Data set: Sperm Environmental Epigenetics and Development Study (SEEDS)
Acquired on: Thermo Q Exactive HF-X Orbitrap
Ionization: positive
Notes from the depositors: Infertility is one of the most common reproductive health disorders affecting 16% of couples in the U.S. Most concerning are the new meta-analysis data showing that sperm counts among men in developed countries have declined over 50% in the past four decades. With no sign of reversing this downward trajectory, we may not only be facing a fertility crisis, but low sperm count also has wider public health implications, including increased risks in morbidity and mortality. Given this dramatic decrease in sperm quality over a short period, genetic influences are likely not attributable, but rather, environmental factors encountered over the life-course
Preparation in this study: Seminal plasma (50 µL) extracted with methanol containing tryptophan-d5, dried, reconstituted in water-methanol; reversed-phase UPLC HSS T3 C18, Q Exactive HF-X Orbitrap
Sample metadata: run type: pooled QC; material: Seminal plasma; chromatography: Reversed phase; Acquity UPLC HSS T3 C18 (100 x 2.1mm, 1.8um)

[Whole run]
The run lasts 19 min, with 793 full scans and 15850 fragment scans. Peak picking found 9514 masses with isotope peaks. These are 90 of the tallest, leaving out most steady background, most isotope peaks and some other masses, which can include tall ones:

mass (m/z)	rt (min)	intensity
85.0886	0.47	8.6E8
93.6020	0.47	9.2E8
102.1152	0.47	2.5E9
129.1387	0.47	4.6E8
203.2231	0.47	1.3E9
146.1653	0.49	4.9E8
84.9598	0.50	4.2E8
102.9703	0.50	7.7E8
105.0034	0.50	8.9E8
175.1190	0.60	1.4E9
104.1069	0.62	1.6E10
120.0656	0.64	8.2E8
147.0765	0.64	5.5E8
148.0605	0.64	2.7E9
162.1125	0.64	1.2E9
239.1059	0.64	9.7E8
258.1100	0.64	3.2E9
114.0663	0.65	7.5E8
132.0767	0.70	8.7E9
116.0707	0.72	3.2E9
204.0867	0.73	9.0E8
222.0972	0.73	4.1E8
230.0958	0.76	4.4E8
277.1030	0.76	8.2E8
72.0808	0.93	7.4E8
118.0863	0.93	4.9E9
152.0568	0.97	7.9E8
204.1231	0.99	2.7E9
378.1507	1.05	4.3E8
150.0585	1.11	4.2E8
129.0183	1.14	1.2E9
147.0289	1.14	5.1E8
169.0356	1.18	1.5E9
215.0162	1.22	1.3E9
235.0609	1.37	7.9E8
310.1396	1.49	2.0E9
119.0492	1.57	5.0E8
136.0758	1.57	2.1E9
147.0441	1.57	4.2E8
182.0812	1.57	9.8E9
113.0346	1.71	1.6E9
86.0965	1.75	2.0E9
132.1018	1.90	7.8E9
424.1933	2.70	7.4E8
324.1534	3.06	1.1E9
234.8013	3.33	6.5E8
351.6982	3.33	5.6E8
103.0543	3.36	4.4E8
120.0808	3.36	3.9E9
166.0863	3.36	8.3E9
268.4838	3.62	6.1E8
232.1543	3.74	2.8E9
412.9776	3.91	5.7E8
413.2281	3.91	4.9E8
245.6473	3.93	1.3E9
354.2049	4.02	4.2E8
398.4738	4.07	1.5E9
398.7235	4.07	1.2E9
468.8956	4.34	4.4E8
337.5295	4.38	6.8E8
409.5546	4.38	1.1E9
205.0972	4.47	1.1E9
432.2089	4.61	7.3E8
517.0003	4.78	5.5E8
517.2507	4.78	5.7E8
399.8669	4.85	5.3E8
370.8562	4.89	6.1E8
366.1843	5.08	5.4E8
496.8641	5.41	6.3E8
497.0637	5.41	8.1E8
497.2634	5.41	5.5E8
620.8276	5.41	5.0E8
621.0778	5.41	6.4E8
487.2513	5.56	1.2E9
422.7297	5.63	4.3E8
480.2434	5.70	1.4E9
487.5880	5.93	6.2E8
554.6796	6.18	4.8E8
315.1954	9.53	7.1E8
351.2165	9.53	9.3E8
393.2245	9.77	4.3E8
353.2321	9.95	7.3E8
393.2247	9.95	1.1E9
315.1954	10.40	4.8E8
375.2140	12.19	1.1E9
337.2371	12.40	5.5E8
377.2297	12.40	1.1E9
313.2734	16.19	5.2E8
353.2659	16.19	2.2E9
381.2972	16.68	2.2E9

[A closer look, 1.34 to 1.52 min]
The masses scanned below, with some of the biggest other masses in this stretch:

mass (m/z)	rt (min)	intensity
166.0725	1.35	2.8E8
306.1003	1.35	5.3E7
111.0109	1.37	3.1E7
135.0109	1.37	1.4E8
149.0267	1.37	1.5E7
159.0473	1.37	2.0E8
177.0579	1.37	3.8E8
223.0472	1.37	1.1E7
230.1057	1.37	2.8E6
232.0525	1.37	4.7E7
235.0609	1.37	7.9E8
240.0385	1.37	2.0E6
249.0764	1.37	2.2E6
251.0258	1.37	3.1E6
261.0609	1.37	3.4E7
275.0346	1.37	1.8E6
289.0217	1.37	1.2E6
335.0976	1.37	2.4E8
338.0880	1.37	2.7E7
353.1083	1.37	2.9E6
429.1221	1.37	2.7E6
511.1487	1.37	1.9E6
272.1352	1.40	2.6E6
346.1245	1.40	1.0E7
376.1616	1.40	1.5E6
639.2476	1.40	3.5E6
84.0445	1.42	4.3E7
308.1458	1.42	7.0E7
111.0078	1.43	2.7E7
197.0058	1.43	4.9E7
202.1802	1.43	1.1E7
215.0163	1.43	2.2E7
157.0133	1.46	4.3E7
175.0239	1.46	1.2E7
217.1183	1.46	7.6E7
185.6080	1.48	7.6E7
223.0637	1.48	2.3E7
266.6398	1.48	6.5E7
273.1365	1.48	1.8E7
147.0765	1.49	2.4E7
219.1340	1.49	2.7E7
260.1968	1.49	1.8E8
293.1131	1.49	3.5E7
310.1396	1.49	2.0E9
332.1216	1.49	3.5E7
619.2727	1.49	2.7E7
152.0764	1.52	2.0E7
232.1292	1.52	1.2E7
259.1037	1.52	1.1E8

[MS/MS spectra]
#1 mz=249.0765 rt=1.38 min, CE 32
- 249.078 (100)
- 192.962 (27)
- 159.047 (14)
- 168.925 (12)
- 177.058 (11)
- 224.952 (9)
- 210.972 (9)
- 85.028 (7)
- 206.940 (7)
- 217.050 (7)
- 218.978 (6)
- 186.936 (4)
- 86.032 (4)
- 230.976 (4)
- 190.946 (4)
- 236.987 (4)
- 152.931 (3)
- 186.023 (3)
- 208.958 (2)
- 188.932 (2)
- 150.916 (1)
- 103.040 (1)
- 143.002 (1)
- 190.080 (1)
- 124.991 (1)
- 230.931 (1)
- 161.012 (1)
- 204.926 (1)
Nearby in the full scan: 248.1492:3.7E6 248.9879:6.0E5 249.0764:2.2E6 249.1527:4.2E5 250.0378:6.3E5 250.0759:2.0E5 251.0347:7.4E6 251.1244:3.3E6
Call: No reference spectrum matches. Formula: undetermined. Neutral losses: CH4O to 217.050. Fragments with one fitting formula: 85.028 C4H5O2+.

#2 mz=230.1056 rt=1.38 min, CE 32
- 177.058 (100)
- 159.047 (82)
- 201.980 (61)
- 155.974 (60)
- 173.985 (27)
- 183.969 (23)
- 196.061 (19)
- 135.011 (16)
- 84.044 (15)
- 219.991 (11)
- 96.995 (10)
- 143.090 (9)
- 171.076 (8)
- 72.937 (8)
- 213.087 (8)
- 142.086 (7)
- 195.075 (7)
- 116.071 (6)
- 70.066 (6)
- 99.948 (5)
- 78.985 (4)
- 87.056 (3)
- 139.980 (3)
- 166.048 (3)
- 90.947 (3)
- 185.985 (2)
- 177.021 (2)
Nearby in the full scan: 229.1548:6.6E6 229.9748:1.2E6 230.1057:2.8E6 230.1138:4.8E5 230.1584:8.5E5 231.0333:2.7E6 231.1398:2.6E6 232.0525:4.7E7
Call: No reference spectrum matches. Formula: undetermined. Fragments with one fitting formula: 84.044 C4H6NO+, 70.066 C4H8N+. Often a marker: 84.044 (glutamate or glutamine fragment); isomers are possible.

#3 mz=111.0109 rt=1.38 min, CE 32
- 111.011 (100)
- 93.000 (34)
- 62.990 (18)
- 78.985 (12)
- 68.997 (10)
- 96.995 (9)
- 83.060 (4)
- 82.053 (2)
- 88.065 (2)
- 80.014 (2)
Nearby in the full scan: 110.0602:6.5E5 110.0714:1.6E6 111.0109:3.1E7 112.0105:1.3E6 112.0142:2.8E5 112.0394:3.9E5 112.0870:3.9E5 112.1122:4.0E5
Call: Likely formula C2H6O3S ([M+H]+, ion C2H7O3S+). Estimated probability 0.94.
Fragment ions:
- m/z 111.011 C2H7O3S+ (precursor)
- m/z 96.995 CH5O3S+ (loss of CH2)
- m/z 93.000 C2H5O2S+ (loss of H2O)
- m/z 78.985 CH3O2S+ (loss of CH4O)
- m/z 62.990 CH3OS+ (loss of CH4O2)

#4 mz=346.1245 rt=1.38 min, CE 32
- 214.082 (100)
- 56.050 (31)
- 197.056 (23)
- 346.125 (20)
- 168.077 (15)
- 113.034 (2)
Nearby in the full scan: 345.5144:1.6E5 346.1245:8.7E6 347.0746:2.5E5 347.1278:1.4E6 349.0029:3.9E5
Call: [M+H]+ of C13H19N3O8; best candidate, uncertain: 3-(3-amino-3-carboxypropyl)uridine, NC(CCn1c(=O)ccn(C2OC(CO)C(O)C2O)c1=O)C(=O)O. Estimated probability 0.66.
Fragment ions:
- m/z 346.125 C13H20N3O8+ (precursor)
- m/z 214.082 C8H12N3O4+
- m/z 197.056 C8H9N2O4+
- m/z 168.077 C7H10N3O2+
- m/z 56.050 C3H6N+
Structure candidates for C13H19N3O8 [M+H]+, most likely first:
- 3-(3-amino-3-carboxypropyl)uridine, NC(CCn1c(=O)ccn(C2OC(CO)C(O)C2O)c1=O)C(=O)O: 0.66
- something else: 0.34

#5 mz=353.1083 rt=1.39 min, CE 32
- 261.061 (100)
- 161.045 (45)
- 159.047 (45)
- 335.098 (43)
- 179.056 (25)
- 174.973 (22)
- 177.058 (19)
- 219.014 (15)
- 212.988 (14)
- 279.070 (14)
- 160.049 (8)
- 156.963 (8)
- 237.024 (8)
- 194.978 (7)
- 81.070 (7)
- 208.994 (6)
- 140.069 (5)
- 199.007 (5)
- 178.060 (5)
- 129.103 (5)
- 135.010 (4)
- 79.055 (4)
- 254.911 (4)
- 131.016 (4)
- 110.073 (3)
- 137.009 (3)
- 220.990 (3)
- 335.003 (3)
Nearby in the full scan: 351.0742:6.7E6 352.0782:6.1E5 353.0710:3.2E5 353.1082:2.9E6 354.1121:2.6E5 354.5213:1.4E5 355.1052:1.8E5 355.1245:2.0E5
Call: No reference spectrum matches. Formula: undetermined. Neutral losses: H2O to 335.098. Fragments with one fitting formula: 161.045 C6H9O5+, 81.070 C6H9+.

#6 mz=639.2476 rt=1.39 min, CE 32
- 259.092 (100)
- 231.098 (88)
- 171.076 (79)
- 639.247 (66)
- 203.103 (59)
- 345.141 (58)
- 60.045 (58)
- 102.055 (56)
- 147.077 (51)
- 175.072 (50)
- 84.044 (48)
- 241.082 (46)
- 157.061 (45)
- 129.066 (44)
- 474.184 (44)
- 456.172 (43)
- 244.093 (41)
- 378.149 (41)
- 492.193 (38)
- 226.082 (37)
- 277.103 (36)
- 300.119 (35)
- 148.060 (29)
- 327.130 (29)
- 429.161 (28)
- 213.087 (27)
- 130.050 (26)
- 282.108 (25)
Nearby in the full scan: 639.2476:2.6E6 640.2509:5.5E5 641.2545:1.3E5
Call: Likely formula C23H38N6O15 ([M+H]+, ion C23H39N6O15+). Estimated probability 0.93. Class: Polypeptides.
Fragment ions:
- m/z 639.247 C23H39N6O15+ (precursor)
- m/z 300.119 C12H18N3O6+
- m/z 282.108 C12H16N3O5+
- m/z 277.103 C10H17N2O7+
- m/z 259.092 C10H15N2O6+
- m/z 244.093 C9H14N3O5+
- m/z 241.082 C10H13N2O5+
- m/z 231.098 C9H15N2O5+
- m/z 226.082 C9H12N3O4+
- m/z 213.087 C9H13N2O4+
- m/z 203.103 C8H15N2O4+
- m/z 175.072 C6H11N2O4+
- m/z 171.076 C7H11N2O3+
- m/z 157.061 C6H9N2O3+
- m/z 148.060 C5H10NO4+
- m/z 147.077 C5H11N2O3+
- m/z 130.050 C5H8NO3+
- m/z 129.066 C5H9N2O2+
- m/z 102.055 C4H8NO2+
- m/z 84.044 C4H6NO+
- m/z 60.045 C2H6NO+
Structure candidates for C23H38N6O15 [M+H]+, most likely first:
- CC(O)C(NC(=O)C(CO)NC(=O)C(CO)NC(=O)C(N)CO)C(=O)NC(CCC(=O)O)C(=O)NC(CCC(=O)O)C(=O)O (in silico): 0.13
- something else: 0.87

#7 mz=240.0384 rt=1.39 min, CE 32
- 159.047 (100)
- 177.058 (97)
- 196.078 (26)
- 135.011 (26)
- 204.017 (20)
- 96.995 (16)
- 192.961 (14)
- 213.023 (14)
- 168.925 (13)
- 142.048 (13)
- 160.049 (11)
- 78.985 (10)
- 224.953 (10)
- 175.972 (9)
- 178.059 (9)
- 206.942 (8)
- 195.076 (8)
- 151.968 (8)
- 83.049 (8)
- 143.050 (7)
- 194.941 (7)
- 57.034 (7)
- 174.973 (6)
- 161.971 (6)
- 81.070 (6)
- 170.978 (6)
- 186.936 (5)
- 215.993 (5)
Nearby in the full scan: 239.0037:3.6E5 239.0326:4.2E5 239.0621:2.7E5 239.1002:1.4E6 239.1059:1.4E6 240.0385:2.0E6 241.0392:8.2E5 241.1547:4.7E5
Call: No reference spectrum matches. Formula: undetermined. Neutral losses: 2 H2O to 204.017. Fragments with one fitting formula: 57.034 C3H5O+.

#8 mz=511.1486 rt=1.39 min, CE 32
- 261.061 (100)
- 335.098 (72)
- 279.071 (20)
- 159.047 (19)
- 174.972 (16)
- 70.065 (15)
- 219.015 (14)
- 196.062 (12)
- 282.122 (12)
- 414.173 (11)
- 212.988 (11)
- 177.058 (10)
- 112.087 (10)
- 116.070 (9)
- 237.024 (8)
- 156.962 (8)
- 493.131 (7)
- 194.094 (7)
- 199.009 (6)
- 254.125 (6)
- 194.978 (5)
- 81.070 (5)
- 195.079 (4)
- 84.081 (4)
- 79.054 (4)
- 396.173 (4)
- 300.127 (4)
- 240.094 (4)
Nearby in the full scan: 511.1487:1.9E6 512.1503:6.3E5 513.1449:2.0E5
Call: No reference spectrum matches. Formula: undetermined. Fragments with one fitting formula: 116.070 C5H10NO2+, 112.087 C5H10N3+, 81.070 C6H9+, 70.065 C4H8N+.

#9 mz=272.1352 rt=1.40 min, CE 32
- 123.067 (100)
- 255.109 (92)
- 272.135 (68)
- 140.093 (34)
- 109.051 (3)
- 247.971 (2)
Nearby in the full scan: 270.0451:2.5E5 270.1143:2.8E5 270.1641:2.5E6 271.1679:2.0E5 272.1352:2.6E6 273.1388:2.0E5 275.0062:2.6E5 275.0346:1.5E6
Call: The ion is C10H18N5O4+. Estimated probability 1.00. Class: Purine nucleosides.
Fragment ions:
- m/z 272.135 C10H18N5O4+ (precursor)
- m/z 255.109 C10H15N4O4+ (loss of NH3)
- m/z 140.093 C5H10N5+
- m/z 123.067 C5H7N4+

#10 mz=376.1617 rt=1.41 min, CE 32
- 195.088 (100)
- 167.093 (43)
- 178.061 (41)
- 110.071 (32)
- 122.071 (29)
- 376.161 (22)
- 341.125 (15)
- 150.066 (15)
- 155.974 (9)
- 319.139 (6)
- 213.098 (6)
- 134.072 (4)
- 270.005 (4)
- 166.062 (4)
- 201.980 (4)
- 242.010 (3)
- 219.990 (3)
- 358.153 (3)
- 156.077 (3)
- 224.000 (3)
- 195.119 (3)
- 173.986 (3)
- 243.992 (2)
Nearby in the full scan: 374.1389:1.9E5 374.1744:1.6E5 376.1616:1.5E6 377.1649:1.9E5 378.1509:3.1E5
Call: Tentatively NCC(=O)NC(Cc1cnc[nH]1)C(=O)NC(Cc1ccc(O)cc1)C(=O)O or a related isomer (C17H21N5O5, [M+H]+). Estimated probability 0.52. Class: Polypeptides.
Fragment ions:
- m/z 376.161 C17H22N5O5+ (precursor)
- m/z 341.125 C17H17N4O4+ (loss of H2O + NH3)
- m/z 213.098 C8H13N4O3+
- m/z 195.088 C8H11N4O2+
- m/z 178.061 C8H8N3O2+
- m/z 167.093 C7H11N4O+
- m/z 166.062 C7H8N3O2+
- m/z 150.066 C7H8N3O+
- m/z 134.072 C7H8N3+
- m/z 122.071 C6H8N3+
- m/z 110.071 C5H8N3+
Structure candidates for C17H21N5O5 [M+H]+, most likely first:
- NCC(=O)NC(Cc1cnc[nH]1)C(=O)NC(Cc1ccc(O)cc1)C(=O)O: 0.21
- something else: 0.79

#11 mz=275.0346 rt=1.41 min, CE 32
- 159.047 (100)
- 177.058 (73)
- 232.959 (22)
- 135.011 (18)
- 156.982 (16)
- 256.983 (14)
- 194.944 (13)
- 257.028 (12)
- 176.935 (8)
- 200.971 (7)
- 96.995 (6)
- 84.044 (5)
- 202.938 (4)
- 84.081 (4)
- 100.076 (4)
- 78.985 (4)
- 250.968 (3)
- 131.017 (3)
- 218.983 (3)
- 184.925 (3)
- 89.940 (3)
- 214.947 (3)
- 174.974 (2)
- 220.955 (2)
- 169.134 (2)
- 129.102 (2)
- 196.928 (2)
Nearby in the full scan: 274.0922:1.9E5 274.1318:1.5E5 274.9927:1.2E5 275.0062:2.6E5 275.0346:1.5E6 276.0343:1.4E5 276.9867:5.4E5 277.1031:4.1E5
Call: Reads as iron adduct ion (FeC11H13N3O2+). Estimated probability 0.52.

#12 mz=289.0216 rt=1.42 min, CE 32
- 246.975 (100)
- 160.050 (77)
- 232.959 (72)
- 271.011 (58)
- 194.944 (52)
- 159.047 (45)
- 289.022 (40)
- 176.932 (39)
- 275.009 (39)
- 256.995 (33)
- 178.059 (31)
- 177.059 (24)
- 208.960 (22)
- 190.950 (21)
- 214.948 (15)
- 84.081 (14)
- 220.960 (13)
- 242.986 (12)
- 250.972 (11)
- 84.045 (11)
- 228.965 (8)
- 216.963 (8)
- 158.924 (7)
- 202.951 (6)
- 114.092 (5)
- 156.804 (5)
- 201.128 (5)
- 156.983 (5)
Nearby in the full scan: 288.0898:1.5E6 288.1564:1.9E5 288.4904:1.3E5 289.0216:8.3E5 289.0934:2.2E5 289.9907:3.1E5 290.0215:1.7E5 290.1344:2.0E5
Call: Reads as iron adduct ion (FeC7H16NO6Na+). Estimated probability 0.58.

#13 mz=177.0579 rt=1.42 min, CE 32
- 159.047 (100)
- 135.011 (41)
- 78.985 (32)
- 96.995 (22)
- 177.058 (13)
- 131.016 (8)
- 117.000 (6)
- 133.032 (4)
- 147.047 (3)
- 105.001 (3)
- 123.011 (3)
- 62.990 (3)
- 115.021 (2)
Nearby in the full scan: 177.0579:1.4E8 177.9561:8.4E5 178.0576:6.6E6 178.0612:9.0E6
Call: Best ion formula, uncertain: C7H13O3S+. Estimated probability 0.83.
Fragment ions:
- m/z 177.058 C7H13O3S+ (precursor)
- m/z 159.047 C7H11O2S+ (loss of H2O)
- m/z 135.011 C4H7O3S+ (loss of C3H6)
- m/z 131.016 C5H7O2S+ (loss of C2H6O)
- m/z 117.000 C4H5O2S+ (loss of C3H8O)
- m/z 96.995 CH5O3S+ (loss of C6H8)
- m/z 78.985 CH3O2S+ (loss of C6H10O)

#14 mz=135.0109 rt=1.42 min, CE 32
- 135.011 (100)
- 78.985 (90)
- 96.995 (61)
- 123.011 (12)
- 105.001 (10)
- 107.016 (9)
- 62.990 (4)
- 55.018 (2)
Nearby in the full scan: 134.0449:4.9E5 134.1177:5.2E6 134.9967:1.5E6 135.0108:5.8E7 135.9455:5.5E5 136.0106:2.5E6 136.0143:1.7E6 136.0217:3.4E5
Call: Elutes with scan 13, which has this ion among its fragments, so it may be a piece broken off in the ion source. From this scan alone: Best ion formula, uncertain: C4H7O3S+. Estimated probability 0.57.
Fragment ions:
- m/z 135.011 C4H7O3S+ (precursor)
- m/z 107.016 C3H7O2S+ (loss of CO)
- m/z 105.001 C3H5O2S+ (loss of CH2O)
- m/z 96.995 CH5O3S+ (loss of C3H2)
- m/z 78.985 CH3O2S+ (loss of C3H4O)
- m/z 62.990 CH3OS+ (loss of C3H4O2)

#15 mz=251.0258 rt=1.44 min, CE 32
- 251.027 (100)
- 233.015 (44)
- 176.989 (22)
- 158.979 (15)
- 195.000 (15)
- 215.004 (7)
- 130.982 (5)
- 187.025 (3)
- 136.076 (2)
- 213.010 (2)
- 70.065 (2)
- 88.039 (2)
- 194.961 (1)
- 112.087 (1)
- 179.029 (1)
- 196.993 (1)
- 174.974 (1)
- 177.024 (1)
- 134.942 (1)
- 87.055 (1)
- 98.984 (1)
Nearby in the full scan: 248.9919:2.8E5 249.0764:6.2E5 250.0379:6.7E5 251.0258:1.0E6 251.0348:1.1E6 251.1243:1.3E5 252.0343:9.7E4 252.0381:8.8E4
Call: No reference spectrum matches. Formula: undetermined. Neutral losses: H2O to 233.015. The spectrum may be mixed.

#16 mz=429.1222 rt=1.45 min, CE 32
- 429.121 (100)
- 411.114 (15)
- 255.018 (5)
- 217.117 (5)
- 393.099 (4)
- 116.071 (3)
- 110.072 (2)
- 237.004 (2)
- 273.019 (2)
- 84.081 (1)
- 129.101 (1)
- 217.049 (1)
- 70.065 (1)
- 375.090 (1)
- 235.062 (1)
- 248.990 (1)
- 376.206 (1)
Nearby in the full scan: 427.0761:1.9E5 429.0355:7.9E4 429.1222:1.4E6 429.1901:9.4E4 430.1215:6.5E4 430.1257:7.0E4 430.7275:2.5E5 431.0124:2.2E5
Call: Precursor ion composition C18H15F2N8O3+; no structure assigned.
Fragment ions:
- m/z 429.121 C18H15F2N8O3+ (precursor)
- m/z 411.114 C18H13F2N8O2+ (loss of H2O)
- m/z 393.099 C18H12FN7O3+•
- m/z 375.090 C18H9F2N8+ (loss of 3 H2O)
- m/z 116.071 C5H10NO2+
- m/z 84.081 C5H10N+
- m/z 70.065 C4H8N+

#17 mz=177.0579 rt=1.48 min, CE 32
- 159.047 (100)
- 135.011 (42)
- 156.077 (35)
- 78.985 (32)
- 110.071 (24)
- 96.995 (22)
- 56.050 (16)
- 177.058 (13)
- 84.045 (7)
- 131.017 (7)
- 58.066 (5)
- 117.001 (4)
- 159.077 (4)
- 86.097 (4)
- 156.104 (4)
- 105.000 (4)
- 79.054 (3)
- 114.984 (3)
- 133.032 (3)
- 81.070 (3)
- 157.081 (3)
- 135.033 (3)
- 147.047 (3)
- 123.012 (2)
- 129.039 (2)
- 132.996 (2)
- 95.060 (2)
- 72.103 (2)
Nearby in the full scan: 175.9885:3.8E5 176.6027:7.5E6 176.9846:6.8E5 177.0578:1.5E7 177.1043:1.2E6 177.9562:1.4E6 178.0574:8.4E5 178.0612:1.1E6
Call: Best ion formula, uncertain: C7H13O3S+. Estimated probability 0.83.
Fragment ions:
- m/z 177.058 C7H13O3S+ (precursor)
- m/z 159.047 C7H11O2S+ (loss of H2O)
- m/z 135.011 C4H7O3S+ (loss of C3H6)
- m/z 131.017 C5H7O2S+ (loss of C2H6O)
- m/z 117.001 C4H5O2S+ (loss of C3H8O)
- m/z 96.995 CH5O3S+ (loss of C6H8)
- m/z 78.985 CH3O2S+ (loss of C6H10O)

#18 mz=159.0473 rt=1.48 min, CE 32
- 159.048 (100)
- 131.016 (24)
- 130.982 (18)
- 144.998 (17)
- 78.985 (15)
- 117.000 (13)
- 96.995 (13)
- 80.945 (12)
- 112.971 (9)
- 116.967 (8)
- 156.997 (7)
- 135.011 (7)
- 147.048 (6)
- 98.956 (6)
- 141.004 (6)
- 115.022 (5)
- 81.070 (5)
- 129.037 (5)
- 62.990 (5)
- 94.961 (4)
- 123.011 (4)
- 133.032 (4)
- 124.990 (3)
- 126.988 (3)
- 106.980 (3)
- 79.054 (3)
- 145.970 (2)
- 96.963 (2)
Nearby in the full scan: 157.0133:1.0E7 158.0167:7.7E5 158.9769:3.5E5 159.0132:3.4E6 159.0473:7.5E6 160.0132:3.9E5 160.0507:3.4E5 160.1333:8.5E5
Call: Comes out with scan 13, and the two masses fit one molecule, C7H12O3S, as [M+H]+ there and [M+H-H2O]+ here. That would make the ion C7H11O2S+.

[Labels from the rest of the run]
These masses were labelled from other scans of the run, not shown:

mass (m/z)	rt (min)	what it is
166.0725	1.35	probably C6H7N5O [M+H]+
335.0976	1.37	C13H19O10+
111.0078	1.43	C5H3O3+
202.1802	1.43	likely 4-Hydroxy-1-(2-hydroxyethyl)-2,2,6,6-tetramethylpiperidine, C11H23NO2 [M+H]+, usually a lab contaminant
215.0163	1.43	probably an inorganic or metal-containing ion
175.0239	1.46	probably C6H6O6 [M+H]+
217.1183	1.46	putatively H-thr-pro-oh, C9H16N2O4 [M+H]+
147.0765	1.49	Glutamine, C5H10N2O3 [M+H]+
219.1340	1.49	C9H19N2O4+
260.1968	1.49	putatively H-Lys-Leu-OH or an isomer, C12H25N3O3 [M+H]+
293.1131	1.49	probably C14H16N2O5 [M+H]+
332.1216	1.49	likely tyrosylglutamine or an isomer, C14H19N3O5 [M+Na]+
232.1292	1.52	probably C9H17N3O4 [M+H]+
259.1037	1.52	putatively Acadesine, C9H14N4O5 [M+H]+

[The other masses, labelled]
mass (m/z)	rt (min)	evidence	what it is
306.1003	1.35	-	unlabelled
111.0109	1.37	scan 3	probably C2H6O3S [M+H]+
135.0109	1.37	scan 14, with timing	C4H7O3S+, probably an in-source fragment of the molecule that gives 177.0579 (tentatively C7H12O3S)
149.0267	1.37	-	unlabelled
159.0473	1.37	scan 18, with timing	probably [M+H-H2O]+ of the molecule that gives 177.0579 (tentatively C7H12O3S)
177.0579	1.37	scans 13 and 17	tentatively C7H13O3S+, which with 159.0473, 353.1083 and 135.0109 fits [M+H]+ of C7H12O3S
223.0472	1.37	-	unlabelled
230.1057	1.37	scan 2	unlabelled
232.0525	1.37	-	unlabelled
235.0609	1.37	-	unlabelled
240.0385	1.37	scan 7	unlabelled
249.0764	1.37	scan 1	unlabelled
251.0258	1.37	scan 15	unlabelled
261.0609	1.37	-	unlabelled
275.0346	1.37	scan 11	probably an iron adduct ion
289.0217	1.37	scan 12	probably an iron adduct ion
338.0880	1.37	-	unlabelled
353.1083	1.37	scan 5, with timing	probably [2M+H]+ of the molecule that gives 177.0579 (tentatively C7H12O3S)
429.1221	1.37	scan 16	C18H15F2N8O3+
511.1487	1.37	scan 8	unlabelled
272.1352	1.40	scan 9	C10H18N5O4+
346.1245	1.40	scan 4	tentatively 3-(3-amino-3-carboxypropyl)uridine, C13H19N3O8 [M+H]+
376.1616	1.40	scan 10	tentatively NCC(=O)NC(Cc1cnc[nH]1)C(=O)NC(Cc1ccc(O)cc1)C(=O)O or an isomer, C17H21N5O5 [M+H]+
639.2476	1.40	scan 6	probably C23H38N6O15 [M+H]+
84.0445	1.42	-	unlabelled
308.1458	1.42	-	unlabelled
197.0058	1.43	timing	probably [M+Na]+ of the molecule that gives 175.0239 (C6H6O6)
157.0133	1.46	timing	probably [M+H-H2O]+ of the molecule that gives 175.0239 (C6H6O6)
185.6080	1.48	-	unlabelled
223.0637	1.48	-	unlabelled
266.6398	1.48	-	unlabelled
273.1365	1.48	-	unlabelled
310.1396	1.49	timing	probably [M+H]+ of the molecule that gives 332.1216 (likely tyrosylglutamine or an isomer)
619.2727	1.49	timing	probably [2M+H]+ of the molecule that gives 332.1216 (likely tyrosylglutamine or an isomer)
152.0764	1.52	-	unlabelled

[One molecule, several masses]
- At 1.37 min, 4 masses probably come from one molecule, C7H12O3S: 177.0579 [M+H]+, 159.0473 [M+H-H2O]+, 353.1083 [2M+H]+ and 135.0109 fragment.
- At 1.46 min, 3 masses probably come from one molecule, C6H6O6: 175.0239 [M+H]+, 197.0058 [M+Na]+ and 157.0133 [M+H-H2O]+.
- At 1.49 min, 3 masses probably come from one molecule, likely tyrosylglutamine or an isomer (C14H19N3O5): 332.1216 [M+Na]+, 310.1396 [M+H]+ and 619.2727 [2M+H]+.